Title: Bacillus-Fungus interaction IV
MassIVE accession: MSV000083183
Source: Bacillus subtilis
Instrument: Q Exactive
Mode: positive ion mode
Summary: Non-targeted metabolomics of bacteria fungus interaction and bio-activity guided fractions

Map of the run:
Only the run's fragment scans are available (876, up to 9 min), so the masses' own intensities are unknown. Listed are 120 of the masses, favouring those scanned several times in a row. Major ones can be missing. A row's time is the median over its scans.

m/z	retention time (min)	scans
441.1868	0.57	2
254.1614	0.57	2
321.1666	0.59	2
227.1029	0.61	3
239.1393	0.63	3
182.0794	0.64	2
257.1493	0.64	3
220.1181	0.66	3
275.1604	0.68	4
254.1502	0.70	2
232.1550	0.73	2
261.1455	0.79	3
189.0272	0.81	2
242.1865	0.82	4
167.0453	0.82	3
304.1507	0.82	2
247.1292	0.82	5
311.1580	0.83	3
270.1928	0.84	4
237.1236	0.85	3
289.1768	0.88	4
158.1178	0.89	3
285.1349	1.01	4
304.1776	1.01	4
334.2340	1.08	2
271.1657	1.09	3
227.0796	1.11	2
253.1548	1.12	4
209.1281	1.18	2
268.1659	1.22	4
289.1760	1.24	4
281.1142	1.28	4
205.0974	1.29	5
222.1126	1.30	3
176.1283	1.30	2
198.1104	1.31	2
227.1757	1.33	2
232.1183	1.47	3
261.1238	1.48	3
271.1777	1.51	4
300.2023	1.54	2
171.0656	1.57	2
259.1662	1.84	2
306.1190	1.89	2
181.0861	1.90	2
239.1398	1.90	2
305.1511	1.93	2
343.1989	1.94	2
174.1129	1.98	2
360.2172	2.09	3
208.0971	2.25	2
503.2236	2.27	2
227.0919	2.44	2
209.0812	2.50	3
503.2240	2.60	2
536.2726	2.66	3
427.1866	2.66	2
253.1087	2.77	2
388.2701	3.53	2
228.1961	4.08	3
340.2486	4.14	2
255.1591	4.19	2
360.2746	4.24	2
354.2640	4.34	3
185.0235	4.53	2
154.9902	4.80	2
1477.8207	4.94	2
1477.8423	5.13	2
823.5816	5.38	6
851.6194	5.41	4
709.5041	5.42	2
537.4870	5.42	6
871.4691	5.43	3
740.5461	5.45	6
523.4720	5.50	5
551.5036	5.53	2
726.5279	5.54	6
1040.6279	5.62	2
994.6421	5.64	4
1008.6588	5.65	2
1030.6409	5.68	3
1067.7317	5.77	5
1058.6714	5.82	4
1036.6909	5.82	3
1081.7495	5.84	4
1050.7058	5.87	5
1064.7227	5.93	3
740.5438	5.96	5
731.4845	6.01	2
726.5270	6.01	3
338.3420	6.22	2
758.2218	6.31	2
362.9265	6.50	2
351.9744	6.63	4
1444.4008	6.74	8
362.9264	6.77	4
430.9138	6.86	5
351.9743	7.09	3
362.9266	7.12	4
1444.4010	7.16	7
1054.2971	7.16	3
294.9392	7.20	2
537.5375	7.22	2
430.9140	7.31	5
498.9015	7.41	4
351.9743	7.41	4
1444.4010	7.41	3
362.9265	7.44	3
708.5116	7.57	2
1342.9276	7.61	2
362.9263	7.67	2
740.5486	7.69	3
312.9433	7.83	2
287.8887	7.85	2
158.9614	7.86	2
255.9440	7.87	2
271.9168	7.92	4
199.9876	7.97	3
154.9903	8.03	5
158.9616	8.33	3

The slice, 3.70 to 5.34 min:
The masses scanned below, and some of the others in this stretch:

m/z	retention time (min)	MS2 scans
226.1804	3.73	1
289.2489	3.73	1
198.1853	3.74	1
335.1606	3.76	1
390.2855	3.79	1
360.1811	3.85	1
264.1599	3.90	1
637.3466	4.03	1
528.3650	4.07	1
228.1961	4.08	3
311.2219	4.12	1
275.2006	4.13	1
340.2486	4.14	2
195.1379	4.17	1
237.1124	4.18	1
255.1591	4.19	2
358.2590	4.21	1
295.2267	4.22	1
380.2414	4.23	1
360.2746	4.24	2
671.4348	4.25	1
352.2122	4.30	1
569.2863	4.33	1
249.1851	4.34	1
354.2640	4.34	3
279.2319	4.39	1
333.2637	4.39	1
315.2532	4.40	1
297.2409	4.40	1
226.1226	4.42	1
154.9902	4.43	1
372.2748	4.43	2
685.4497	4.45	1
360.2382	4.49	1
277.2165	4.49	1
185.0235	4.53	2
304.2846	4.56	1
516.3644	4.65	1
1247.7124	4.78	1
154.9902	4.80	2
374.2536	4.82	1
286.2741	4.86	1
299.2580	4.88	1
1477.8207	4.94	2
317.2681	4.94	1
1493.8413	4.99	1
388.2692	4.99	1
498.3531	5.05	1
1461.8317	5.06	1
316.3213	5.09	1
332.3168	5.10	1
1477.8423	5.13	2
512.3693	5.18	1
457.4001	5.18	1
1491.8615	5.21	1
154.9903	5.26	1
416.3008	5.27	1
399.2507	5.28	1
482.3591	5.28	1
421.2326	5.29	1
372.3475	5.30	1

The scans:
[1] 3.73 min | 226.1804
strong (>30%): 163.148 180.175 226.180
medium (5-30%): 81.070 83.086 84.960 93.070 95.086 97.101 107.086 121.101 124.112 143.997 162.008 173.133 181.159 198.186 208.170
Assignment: The ion is C13H24NO2+.
Peak formulas, by exact mass:
m/z 81.070 C6H9+
m/z 83.086 C6H11+
m/z 93.070 C7H9+
m/z 95.086 C7H11+
m/z 97.101 C7H13+
m/z 107.086 C8H11+
m/z 121.101 C9H13+
m/z 124.112 C8H14N+
m/z 163.148 C12H19+ loss of CH5NO2
m/z 173.133 C13H17+ loss of 2 H2O + NH3
m/z 180.175 C12H22N+ loss of CH2O2
m/z 181.159 C12H21O+ loss of CH3NO
m/z 198.186 C12H24NO+ loss of CO
m/z 208.170 C13H22NO+ loss of H2O
m/z 226.180 C13H24NO2+ precursor

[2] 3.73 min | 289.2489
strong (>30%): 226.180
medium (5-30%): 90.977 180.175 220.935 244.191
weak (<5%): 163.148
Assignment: Ion formula probably C15H33N2O3+.
Peak formulas, by exact mass:
m/z 163.148 C12H19+
m/z 180.175 C12H22N+
m/z 226.180 C13H24NO2+
m/z 244.191 C13H26NO3+ loss of C2H7N

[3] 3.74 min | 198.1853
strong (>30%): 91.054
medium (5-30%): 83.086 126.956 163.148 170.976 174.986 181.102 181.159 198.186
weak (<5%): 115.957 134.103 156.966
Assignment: The ion is C12H24NO+.
Peak formulas, by exact mass:
m/z 83.086 C6H11+
m/z 91.054 C7H7+
m/z 163.148 C12H19+ loss of H2O + NH3
m/z 181.159 C12H21O+ loss of NH3
m/z 198.186 C12H24NO+ precursor

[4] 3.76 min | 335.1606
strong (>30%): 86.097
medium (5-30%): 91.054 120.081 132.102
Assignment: Ion formula probably C17H23N2O5+. Class: Carboxylic acids and derivatives.
Peak formulas, by exact mass:
m/z 86.097 C5H12N+
m/z 91.054 C7H7+
m/z 120.081 C8H10N+
m/z 132.102 C6H14NO2+

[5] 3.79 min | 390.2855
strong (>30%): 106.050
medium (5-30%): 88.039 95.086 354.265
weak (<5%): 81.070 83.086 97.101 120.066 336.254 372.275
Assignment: C20H40NO6+; most likely C20H39NO6 as [M+H]+. No structure assigned.
Peak formulas, by exact mass:
m/z 81.070 C6H9+
m/z 83.086 C6H11+
m/z 88.039 C3H6NO2+
m/z 95.086 C7H11+
m/z 97.101 C7H13+
m/z 106.050 C3H8NO3+
m/z 120.066 C4H10NO3+
m/z 336.254 C20H34NO3+ loss of 3 H2O
m/z 354.265 C20H36NO4+ loss of 2 H2O
m/z 372.275 C20H38NO5+ loss of H2O

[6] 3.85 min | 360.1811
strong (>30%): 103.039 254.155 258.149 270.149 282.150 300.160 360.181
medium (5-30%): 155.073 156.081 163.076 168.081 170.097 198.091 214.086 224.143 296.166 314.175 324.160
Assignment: C20H26NO5+; most likely C20H25NO5 as [M+H]+. No structure assigned.
Peak formulas, by exact mass:
m/z 103.039 C4H7O3+
m/z 155.073 C11H9N+•
m/z 156.081 C11H10N+
m/z 163.076 C10H11O2+
m/z 168.081 C12H10N+
m/z 170.097 C12H12N+
m/z 198.091 C13H12NO+
m/z 214.086 C13H12NO2+
m/z 224.143 C16H18N+
m/z 254.155 C17H20NO+
m/z 258.149 C16H20NO2+
m/z 270.149 C17H20NO2+ loss of C3H6O3
m/z 282.150 C18H20NO2+ loss of C2H6O3
m/z 296.166 C19H22NO2+ loss of CH2O2 + H2O
m/z 300.160 C18H22NO3+ loss of C2H4O2
m/z 314.175 C19H24NO3+ loss of CH2O2
m/z 324.160 C20H22NO3+ loss of 2 H2O
m/z 360.181 C20H26NO5+ precursor

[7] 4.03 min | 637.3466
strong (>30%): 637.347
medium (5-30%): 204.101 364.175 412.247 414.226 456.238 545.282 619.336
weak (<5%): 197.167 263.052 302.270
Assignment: Ion formula probably C34H50N2NaO8+.
Peak formulas, by exact mass:
m/z 204.101 C10H15NNaO2+
m/z 302.270 C17H36NO3+
m/z 414.226 C22H33NNaO5+
m/z 545.282 C27H42N2NaO8+ loss of C7H8
m/z 619.336 C34H48N2NaO7+ loss of H2O
m/z 637.347 C34H50N2NaO8+ precursor

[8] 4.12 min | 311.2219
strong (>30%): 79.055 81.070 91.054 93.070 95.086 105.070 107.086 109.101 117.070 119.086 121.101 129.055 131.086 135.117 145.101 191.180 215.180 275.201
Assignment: The ion is C18H31O4+.
Peak formulas, by exact mass:
m/z 79.055 C6H7+
m/z 81.070 C6H9+
m/z 91.054 C7H7+
m/z 93.070 C7H9+
m/z 95.086 C7H11+
m/z 105.070 C8H9+
m/z 107.086 C8H11+
m/z 109.101 C8H13+
m/z 117.070 C9H9+
m/z 119.086 C9H11+
m/z 121.101 C9H13+
m/z 129.055 C6H9O3+
m/z 131.086 C10H11+
m/z 135.117 C10H15+
m/z 145.101 C11H13+
m/z 191.180 C14H23+
m/z 215.180 C16H23+
m/z 275.201 C18H27O2+ loss of 2 H2O

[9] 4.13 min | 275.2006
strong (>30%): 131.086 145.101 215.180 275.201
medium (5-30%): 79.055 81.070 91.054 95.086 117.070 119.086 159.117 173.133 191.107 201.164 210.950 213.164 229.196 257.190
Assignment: The ion is C18H27O2+.
Peak formulas, by exact mass:
m/z 79.055 C6H7+
m/z 81.070 C6H9+
m/z 91.054 C7H7+
m/z 95.086 C7H11+
m/z 117.070 C9H9+
m/z 119.086 C9H11+
m/z 131.086 C10H11+
m/z 145.101 C11H13+
m/z 159.117 C12H15+
m/z 173.133 C13H17+
m/z 191.107 C12H15O2+ loss of C6H12
m/z 201.164 C15H21+ loss of C3H6O2
m/z 213.164 C16H21+ loss of C2H6O2
m/z 215.180 C16H23+ loss of C2H4O2
m/z 229.196 C17H25+ loss of CH2O2
m/z 257.190 C18H25O+ loss of H2O
m/z 275.201 C18H27O2+ precursor

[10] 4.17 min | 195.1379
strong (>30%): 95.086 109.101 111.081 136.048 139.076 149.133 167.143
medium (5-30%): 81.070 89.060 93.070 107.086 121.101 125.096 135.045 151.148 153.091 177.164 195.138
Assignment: The ion is C12H19O2+.
Peak formulas, by exact mass:
m/z 81.070 C6H9+
m/z 93.070 C7H9+
m/z 95.086 C7H11+
m/z 107.086 C8H11+ loss of C4H8O2
m/z 109.101 C8H13+ loss of C4H6O2
m/z 111.081 C7H11O+ loss of C5H8O
m/z 121.101 C9H13+ loss of C3H6O2
m/z 125.096 C8H13O+ loss of C4H6O
m/z 139.076 C8H11O2+ loss of C4H8
m/z 149.133 C11H17+ loss of CH2O2
m/z 151.148 C11H19+ loss of CO2
m/z 153.091 C9H13O2+ loss of C3H6
m/z 167.143 C11H19O+ loss of CO
m/z 195.138 C12H19O2+ precursor

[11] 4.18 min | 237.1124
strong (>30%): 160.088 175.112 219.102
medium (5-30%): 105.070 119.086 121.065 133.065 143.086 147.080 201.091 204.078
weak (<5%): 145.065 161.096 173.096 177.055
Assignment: C13H17O4+; most likely C13H16O4 as [M+H]+. No structure assigned.
Peak formulas, by exact mass:
m/z 105.070 C8H9+
m/z 119.086 C9H11+
m/z 121.065 C8H9O+
m/z 133.065 C9H9O+
m/z 143.086 C11H11+ loss of C2H6O4
m/z 145.065 C10H9O+ loss of C3H8O3
m/z 147.080 C10H11O+ loss of C3H6O3
m/z 160.088 C11H12O+•
m/z 161.096 C11H13O+ loss of C2H4O3
m/z 173.096 C12H13O+ loss of CH2O2 + H2O
m/z 175.112 C12H15O+ loss of CH2O3
m/z 177.055 C10H9O3+ loss of C3H8O
m/z 201.091 C13H13O2+ loss of 2 H2O
m/z 219.102 C13H15O3+ loss of H2O

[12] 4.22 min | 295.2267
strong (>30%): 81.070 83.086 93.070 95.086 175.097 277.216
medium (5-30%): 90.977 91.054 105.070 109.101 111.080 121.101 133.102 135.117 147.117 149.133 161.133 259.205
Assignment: The ion is C18H31O3+.
Peak formulas, by exact mass:
m/z 81.070 C6H9+
m/z 83.086 C6H11+
m/z 91.054 C7H7+
m/z 93.070 C7H9+
m/z 95.086 C7H11+
m/z 105.070 C8H9+
m/z 109.101 C8H13+
m/z 111.080 C7H11O+
m/z 121.101 C9H13+
m/z 133.102 C10H13+
m/z 135.117 C10H15+
m/z 147.117 C11H15+
m/z 149.133 C11H17+
m/z 161.133 C12H17+
m/z 259.205 C18H27O+ loss of 2 H2O
m/z 277.216 C18H29O2+ loss of H2O

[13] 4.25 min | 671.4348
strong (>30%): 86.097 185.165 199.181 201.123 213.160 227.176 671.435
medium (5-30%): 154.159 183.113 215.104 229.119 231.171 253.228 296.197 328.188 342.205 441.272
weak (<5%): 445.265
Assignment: C32H59N6O9+; most likely C32H58N6O9 as [M+H]+. No structure assigned. Class: Polypeptides.
Peak formulas, by exact mass:
m/z 86.097 C5H12N+
m/z 154.159 C10H20N+
m/z 183.113 C9H15N2O2+
m/z 185.165 C10H21N2O+
m/z 199.181 C11H23N2O+
m/z 201.123 C9H17N2O3+
m/z 213.160 C11H21N2O2+
m/z 227.176 C12H23N2O2+
m/z 231.171 C11H23N2O3+
m/z 253.228 C15H29N2O+
m/z 296.197 C15H26N3O3+
m/z 328.188 C15H26N3O5+
m/z 445.265 C20H37N4O7+
m/z 671.435 C32H59N6O9+ precursor

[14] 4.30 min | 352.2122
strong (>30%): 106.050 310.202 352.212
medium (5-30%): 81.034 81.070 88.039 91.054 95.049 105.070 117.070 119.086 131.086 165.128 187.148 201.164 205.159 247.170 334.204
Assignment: The ion is C19H30NO5+.
Peak formulas, by exact mass:
m/z 81.034 C5H5O+
m/z 81.070 C6H9+
m/z 88.039 C3H6NO2+
m/z 91.054 C7H7+
m/z 95.049 C6H7O+
m/z 105.070 C8H9+
m/z 106.050 C3H8NO3+
m/z 117.070 C9H9+
m/z 119.086 C9H11+
m/z 131.086 C10H11+
m/z 165.128 C11H17O+
m/z 187.148 C14H19+
m/z 201.164 C15H21+
m/z 205.159 C14H21O+
m/z 247.170 C16H23O2+
m/z 310.202 C17H28NO4+ loss of C2H2O
m/z 352.212 C19H30NO5+ precursor

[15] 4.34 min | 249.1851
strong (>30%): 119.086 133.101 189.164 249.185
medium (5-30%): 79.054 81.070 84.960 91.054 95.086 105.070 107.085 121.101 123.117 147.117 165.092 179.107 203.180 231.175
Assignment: The ion is C16H25O2+.
Peak formulas, by exact mass:
m/z 79.054 C6H7+
m/z 81.070 C6H9+
m/z 91.054 C7H7+
m/z 95.086 C7H11+
m/z 105.070 C8H9+
m/z 107.085 C8H11+
m/z 119.086 C9H11+
m/z 121.101 C9H13+
m/z 123.117 C9H15+
m/z 133.101 C10H13+
m/z 147.117 C11H15+
m/z 165.092 C10H13O2+ loss of C6H12
m/z 179.107 C11H15O2+ loss of C5H10
m/z 189.164 C14H21+ loss of C2H4O2
m/z 203.180 C15H23+ loss of CH2O2
m/z 231.175 C16H23O+ loss of H2O
m/z 249.185 C16H25O2+ precursor

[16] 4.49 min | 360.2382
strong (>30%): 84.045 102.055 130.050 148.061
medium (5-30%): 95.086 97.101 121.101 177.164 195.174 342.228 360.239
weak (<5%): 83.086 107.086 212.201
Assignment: C18H34NO6+; most likely C18H33NO6 as [M+H]+. No structure assigned. Class: Carboxylic acids and derivatives.
Structure candidates for C18H33NO6 [M+H]+, most likely first:
12% 3-hydroxytridecanoyl glutamic acid, CCCCCCCCCCC(O)CC(=O)NC(CCC(=O)O)C(=O)O (in silico)
88% something else
Peak formulas, by exact mass:
m/z 83.086 C6H11+
m/z 84.045 C4H6NO+
m/z 95.086 C7H11+
m/z 97.101 C7H13+
m/z 102.055 C4H8NO2+
m/z 107.086 C8H11+
m/z 121.101 C9H13+
m/z 130.050 C5H8NO3+
m/z 148.061 C5H10NO4+
m/z 177.164 C13H21+
m/z 195.174 C13H23O+
m/z 212.201 C13H26NO+
m/z 342.228 C18H32NO5+ loss of H2O
m/z 360.239 C18H34NO6+ precursor

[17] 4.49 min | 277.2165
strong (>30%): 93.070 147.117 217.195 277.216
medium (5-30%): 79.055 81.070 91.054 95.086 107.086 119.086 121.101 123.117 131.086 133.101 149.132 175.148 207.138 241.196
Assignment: The ion is C18H29O2+.
Peak formulas, by exact mass:
m/z 79.055 C6H7+
m/z 81.070 C6H9+
m/z 91.054 C7H7+
m/z 93.070 C7H9+
m/z 95.086 C7H11+
m/z 107.086 C8H11+
m/z 119.086 C9H11+
m/z 121.101 C9H13+
m/z 123.117 C9H15+
m/z 131.086 C10H11+
m/z 133.101 C10H13+
m/z 147.117 C11H15+
m/z 149.132 C11H17+
m/z 175.148 C13H19+
m/z 207.138 C13H19O2+ loss of C5H10
m/z 217.195 C16H25+ loss of C2H4O2
m/z 241.196 C18H25+ loss of 2 H2O
m/z 277.216 C18H29O2+ precursor

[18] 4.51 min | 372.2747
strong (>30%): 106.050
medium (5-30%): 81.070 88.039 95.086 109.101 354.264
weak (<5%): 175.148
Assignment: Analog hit: 3-hydroxyhexadecanoyl serine | CCCCCCCCCCCCCC(O)CC(=O)NC(CO)C(=O)O | [M+H]+ | delta +12.0000 | +C. That gives C20H37NO5 ([M+H]+). The link is tentative.
Peak formulas, by exact mass:
m/z 81.070 C6H9+
m/z 88.039 C3H6NO2+
m/z 95.086 C7H11+
m/z 106.050 C3H8NO3+
m/z 109.101 C8H13+
m/z 175.148 C13H19+
m/z 354.264 C20H36NO4+ loss of H2O

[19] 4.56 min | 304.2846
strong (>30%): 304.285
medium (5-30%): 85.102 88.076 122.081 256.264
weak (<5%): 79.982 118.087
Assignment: The ion is C17H38NO3+. Class: Organonitrogen compounds.
Peak formulas, by exact mass:
m/z 85.102 C6H13+
m/z 88.076 C4H10NO+
m/z 118.087 C5H12NO2+
m/z 122.081 C4H12NO3+
m/z 256.264 C16H34NO+ loss of CH4O2
m/z 304.285 C17H38NO3+ precursor

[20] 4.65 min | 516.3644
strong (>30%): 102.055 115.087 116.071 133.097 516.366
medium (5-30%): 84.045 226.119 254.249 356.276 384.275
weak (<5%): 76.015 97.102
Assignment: C26H50N3O7+; most likely C26H49N3O7 as [M+H]+. No structure assigned.
Peak formulas, by exact mass:
m/z 84.045 C4H6NO+
m/z 97.102 C7H13+
m/z 102.055 C4H8NO2+
m/z 115.087 C5H11N2O+
m/z 116.071 C5H10NO2+
m/z 133.097 C5H13N2O2+
m/z 226.119 C10H16N3O3+
m/z 254.249 C16H32NO+
m/z 384.275 C21H38NO5+
m/z 516.366 C26H50N3O7+ precursor

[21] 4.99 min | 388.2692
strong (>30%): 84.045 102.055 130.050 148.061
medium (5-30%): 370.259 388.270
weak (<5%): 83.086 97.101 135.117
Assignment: C20H38NO6+; most likely C20H37NO6 as [M+H]+. No structure assigned. Class: Carboxylic acids and derivatives.
Peak formulas, by exact mass:
m/z 83.086 C6H11+
m/z 84.045 C4H6NO+
m/z 97.101 C7H13+
m/z 102.055 C4H8NO2+
m/z 130.050 C5H8NO3+
m/z 135.117 C10H15+
m/z 148.061 C5H10NO4+
m/z 370.259 C20H36NO5+ loss of H2O
m/z 388.270 C20H38NO6+ precursor

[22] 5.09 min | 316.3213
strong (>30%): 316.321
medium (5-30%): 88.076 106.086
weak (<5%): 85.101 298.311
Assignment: The ion is C19H42NO2+.
Peak formulas, by exact mass:
m/z 85.101 C6H13+
m/z 298.311 C19H40NO+ loss of H2O
m/z 316.321 C19H42NO2+ precursor

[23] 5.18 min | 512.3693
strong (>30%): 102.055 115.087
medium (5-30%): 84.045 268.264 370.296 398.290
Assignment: C27H50N3O6+; most likely C27H49N3O6 as [M+H]+. No structure assigned. Class: Carboxylic acids and derivatives.
Structure candidates for C27H49N3O6 [M+H]+, most likely first:
6% CCCCCCCCCCCCCCC(O)CC(=O)NC(CCC(=O)O)C(=O)N1CCCC1C(N)=O (in silico)
4% CCCCCCCCCCCCCCC(O)CC(=O)NC(CCC(=O)O)C(=O)NC1CCCNC1=O (in silico)
90% something else
Peak formulas, by exact mass:
m/z 84.045 C4H6NO+
m/z 102.055 C4H8NO2+
m/z 115.087 C5H11N2O+
m/z 268.264 C17H34NO+
m/z 370.296 C21H40NO4+
m/z 398.290 C22H40NO5+

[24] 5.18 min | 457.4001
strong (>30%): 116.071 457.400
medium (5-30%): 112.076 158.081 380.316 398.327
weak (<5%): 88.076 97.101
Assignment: The ion is C26H53N2O4+.
Peak formulas, by exact mass:
m/z 88.076 C4H10NO+
m/z 97.101 C7H13+
m/z 112.076 C6H10NO+
m/z 116.071 C5H10NO2+
m/z 158.081 C7H12NO3+
m/z 380.316 C23H42NO3+
m/z 398.327 C23H44NO4+ loss of C3H9N
m/z 457.400 C26H53N2O4+ precursor

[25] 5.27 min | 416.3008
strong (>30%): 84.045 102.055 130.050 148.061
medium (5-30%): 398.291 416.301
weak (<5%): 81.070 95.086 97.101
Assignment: C22H42NO6+; most likely C22H41NO6 as [M+H]+. No structure assigned. Class: Carboxylic acids and derivatives.
Structure candidates for C22H41NO6 [M+H]+, most likely first:
19% CCCCCCCCCCCCCCC(O)CC(=O)NC(CCC(=O)O)C(=O)O (in silico)
81% something else
Peak formulas, by exact mass:
m/z 81.070 C6H9+
m/z 84.045 C4H6NO+
m/z 95.086 C7H11+
m/z 97.101 C7H13+
m/z 102.055 C4H8NO2+
m/z 130.050 C5H8NO3+
m/z 148.061 C5H10NO4+
m/z 398.291 C22H40NO5+ loss of H2O
m/z 416.301 C22H42NO6+ precursor

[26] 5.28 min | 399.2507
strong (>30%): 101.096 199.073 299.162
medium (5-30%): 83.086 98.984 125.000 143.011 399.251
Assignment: [M+H]+, C18H39O7P, C(COCCCC)OP(=O)(OCCOCCCC)OCCOCCCC, Tri(butoxyethyl)phosphate [level 2]. Compound class: Organic acids and derivatives > Organic phosphoric acids and derivatives.
Peak formulas, by exact mass:
m/z 83.086 C6H11+
m/z 98.984 H4O4P+
m/z 101.096 C6H13O+ (piece *CCOCCCC)
m/z 125.000 C2H6O4P+
m/z 143.011 C2H8O5P+
m/z 199.073 C6H16O5P+
m/z 299.162 C12H28O6P+ (piece *OP(=O)(OCCOCCCC)OCCOCCCC)
m/z 399.251 C18H40O7P+ precursor

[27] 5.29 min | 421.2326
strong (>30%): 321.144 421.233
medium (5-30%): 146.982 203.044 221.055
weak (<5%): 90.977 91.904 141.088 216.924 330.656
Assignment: Appears at about the same time as scan 26, and the two masses fit one molecule, C18H39O7P, as [M+H]+ there and [M+Na]+ here. The ion is then C18H39NaO7P+.
Structure candidates for C18H39O7P [M+Na]+, most likely first:
17% Tri(butoxyethyl)phosphate, CCCCOCCOP(=O)(OCCOCCCC)OCCOCCCC
83% something else
Peak formulas, by exact mass:
m/z 141.088 C6H14NaO2+
m/z 146.982 C2H5NaO4P+
m/z 203.044 C6H13NaO4P+
m/z 221.055 C6H15NaO5P+
m/z 321.144 C12H27NaO6P+
m/z 421.233 C18H39NaO7P+ precursor

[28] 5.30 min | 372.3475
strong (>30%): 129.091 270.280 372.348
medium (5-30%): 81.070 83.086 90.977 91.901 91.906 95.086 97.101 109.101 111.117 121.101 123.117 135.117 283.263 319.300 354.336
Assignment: Ion formula probably C22H46NO3+.
Peak formulas, by exact mass:
m/z 81.070 C6H9+
m/z 83.086 C6H11+
m/z 95.086 C7H11+
m/z 97.101 C7H13+
m/z 109.101 C8H13+
m/z 111.117 C8H15+
m/z 121.101 C9H13+
m/z 123.117 C9H15+
m/z 129.091 C7H13O2+
m/z 135.117 C10H15+
m/z 270.280 C17H36NO+
m/z 283.263 C18H35O2+ loss of C4H11NO
m/z 319.300 C22H39O+ loss of 2 H2O + NH3
m/z 354.336 C22H44NO2+ loss of H2O
m/z 372.348 C22H46NO3+ precursor

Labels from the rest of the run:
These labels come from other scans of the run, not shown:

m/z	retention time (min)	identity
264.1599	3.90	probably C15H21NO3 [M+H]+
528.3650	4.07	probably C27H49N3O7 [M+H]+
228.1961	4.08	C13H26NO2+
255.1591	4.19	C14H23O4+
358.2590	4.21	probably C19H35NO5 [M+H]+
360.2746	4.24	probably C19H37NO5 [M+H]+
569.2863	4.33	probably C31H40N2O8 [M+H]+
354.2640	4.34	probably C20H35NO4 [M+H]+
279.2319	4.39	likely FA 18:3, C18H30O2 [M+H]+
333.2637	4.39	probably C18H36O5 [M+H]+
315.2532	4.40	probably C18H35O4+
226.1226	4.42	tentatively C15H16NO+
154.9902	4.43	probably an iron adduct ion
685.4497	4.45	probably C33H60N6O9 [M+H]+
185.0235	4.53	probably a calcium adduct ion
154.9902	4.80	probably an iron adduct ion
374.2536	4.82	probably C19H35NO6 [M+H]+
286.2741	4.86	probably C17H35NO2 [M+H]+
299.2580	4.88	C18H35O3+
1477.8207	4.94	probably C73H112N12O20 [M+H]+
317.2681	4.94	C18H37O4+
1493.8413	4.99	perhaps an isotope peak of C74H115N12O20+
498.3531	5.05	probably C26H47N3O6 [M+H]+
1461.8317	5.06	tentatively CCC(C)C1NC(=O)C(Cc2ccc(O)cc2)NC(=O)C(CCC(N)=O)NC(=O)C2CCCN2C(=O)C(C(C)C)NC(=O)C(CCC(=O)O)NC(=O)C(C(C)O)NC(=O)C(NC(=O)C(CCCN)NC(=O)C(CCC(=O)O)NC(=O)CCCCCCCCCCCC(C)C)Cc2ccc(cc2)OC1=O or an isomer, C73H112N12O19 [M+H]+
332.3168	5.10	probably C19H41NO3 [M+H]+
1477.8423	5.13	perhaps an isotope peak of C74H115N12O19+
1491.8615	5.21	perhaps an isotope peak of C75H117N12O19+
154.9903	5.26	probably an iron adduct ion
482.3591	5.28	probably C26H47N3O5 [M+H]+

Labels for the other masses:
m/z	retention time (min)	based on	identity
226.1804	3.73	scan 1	C13H24NO2+
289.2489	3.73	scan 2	tentatively C15H33N2O3+
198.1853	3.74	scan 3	C12H24NO+
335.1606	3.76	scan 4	tentatively C17H23N2O5+
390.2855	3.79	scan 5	probably C20H39NO6 [M+H]+
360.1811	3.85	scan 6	probably C20H25NO5 [M+H]+
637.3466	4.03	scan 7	tentatively C34H50N2NaO8+
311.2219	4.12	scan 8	C18H31O4+
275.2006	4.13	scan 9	C18H27O2+
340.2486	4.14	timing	probably [M+H-H2O]+ of the molecule that gives 358.2590 (C19H35NO5)
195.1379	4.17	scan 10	C12H19O2+
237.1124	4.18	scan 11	probably C13H16O4 [M+H]+
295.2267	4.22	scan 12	C18H31O3+
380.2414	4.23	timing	probably [M+Na]+ of the molecule that gives 358.2590 (C19H35NO5)
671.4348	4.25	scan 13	probably C32H58N6O9 [M+H]+
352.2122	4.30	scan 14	C19H30NO5+
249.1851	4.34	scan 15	C16H25O2+
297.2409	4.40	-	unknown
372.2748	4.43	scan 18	probably C20H37NO5 [M+H]+
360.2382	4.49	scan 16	probably C18H33NO6 [M+H]+
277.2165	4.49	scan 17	C18H29O2+
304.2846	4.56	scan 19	C17H38NO3+
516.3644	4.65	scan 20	probably C26H49N3O7 [M+H]+
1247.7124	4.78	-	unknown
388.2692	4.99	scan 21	probably C20H37NO6 [M+H]+
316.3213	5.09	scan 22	C19H42NO2+
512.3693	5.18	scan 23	probably C27H49N3O6 [M+H]+
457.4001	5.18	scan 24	C26H53N2O4+
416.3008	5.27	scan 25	probably C22H41NO6 [M+H]+
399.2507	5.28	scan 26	putatively Tri(butoxyethyl)phosphate, C18H39O7P [M+H]+, usually a lab contaminant
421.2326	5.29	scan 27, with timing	probably [M+Na]+ of the molecule that gives 399.2507 (putatively Tri(butoxyethyl)phosphate), usually a lab contaminant
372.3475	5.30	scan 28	tentatively C22H46NO3+

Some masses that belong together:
- At 4.21 min, 3 masses probably come from one molecule, C19H35NO5: 358.2590 [M+H]+, 380.2414 [M+Na]+ and 340.2486 [M+H-H2O]+.
- At 5.28 min, 2 masses probably come from one molecule, putatively Tri(butoxyethyl)phosphate (C18H39O7P), usually a lab contaminant: 399.2507 [M+H]+ and 421.2326 [M+Na]+.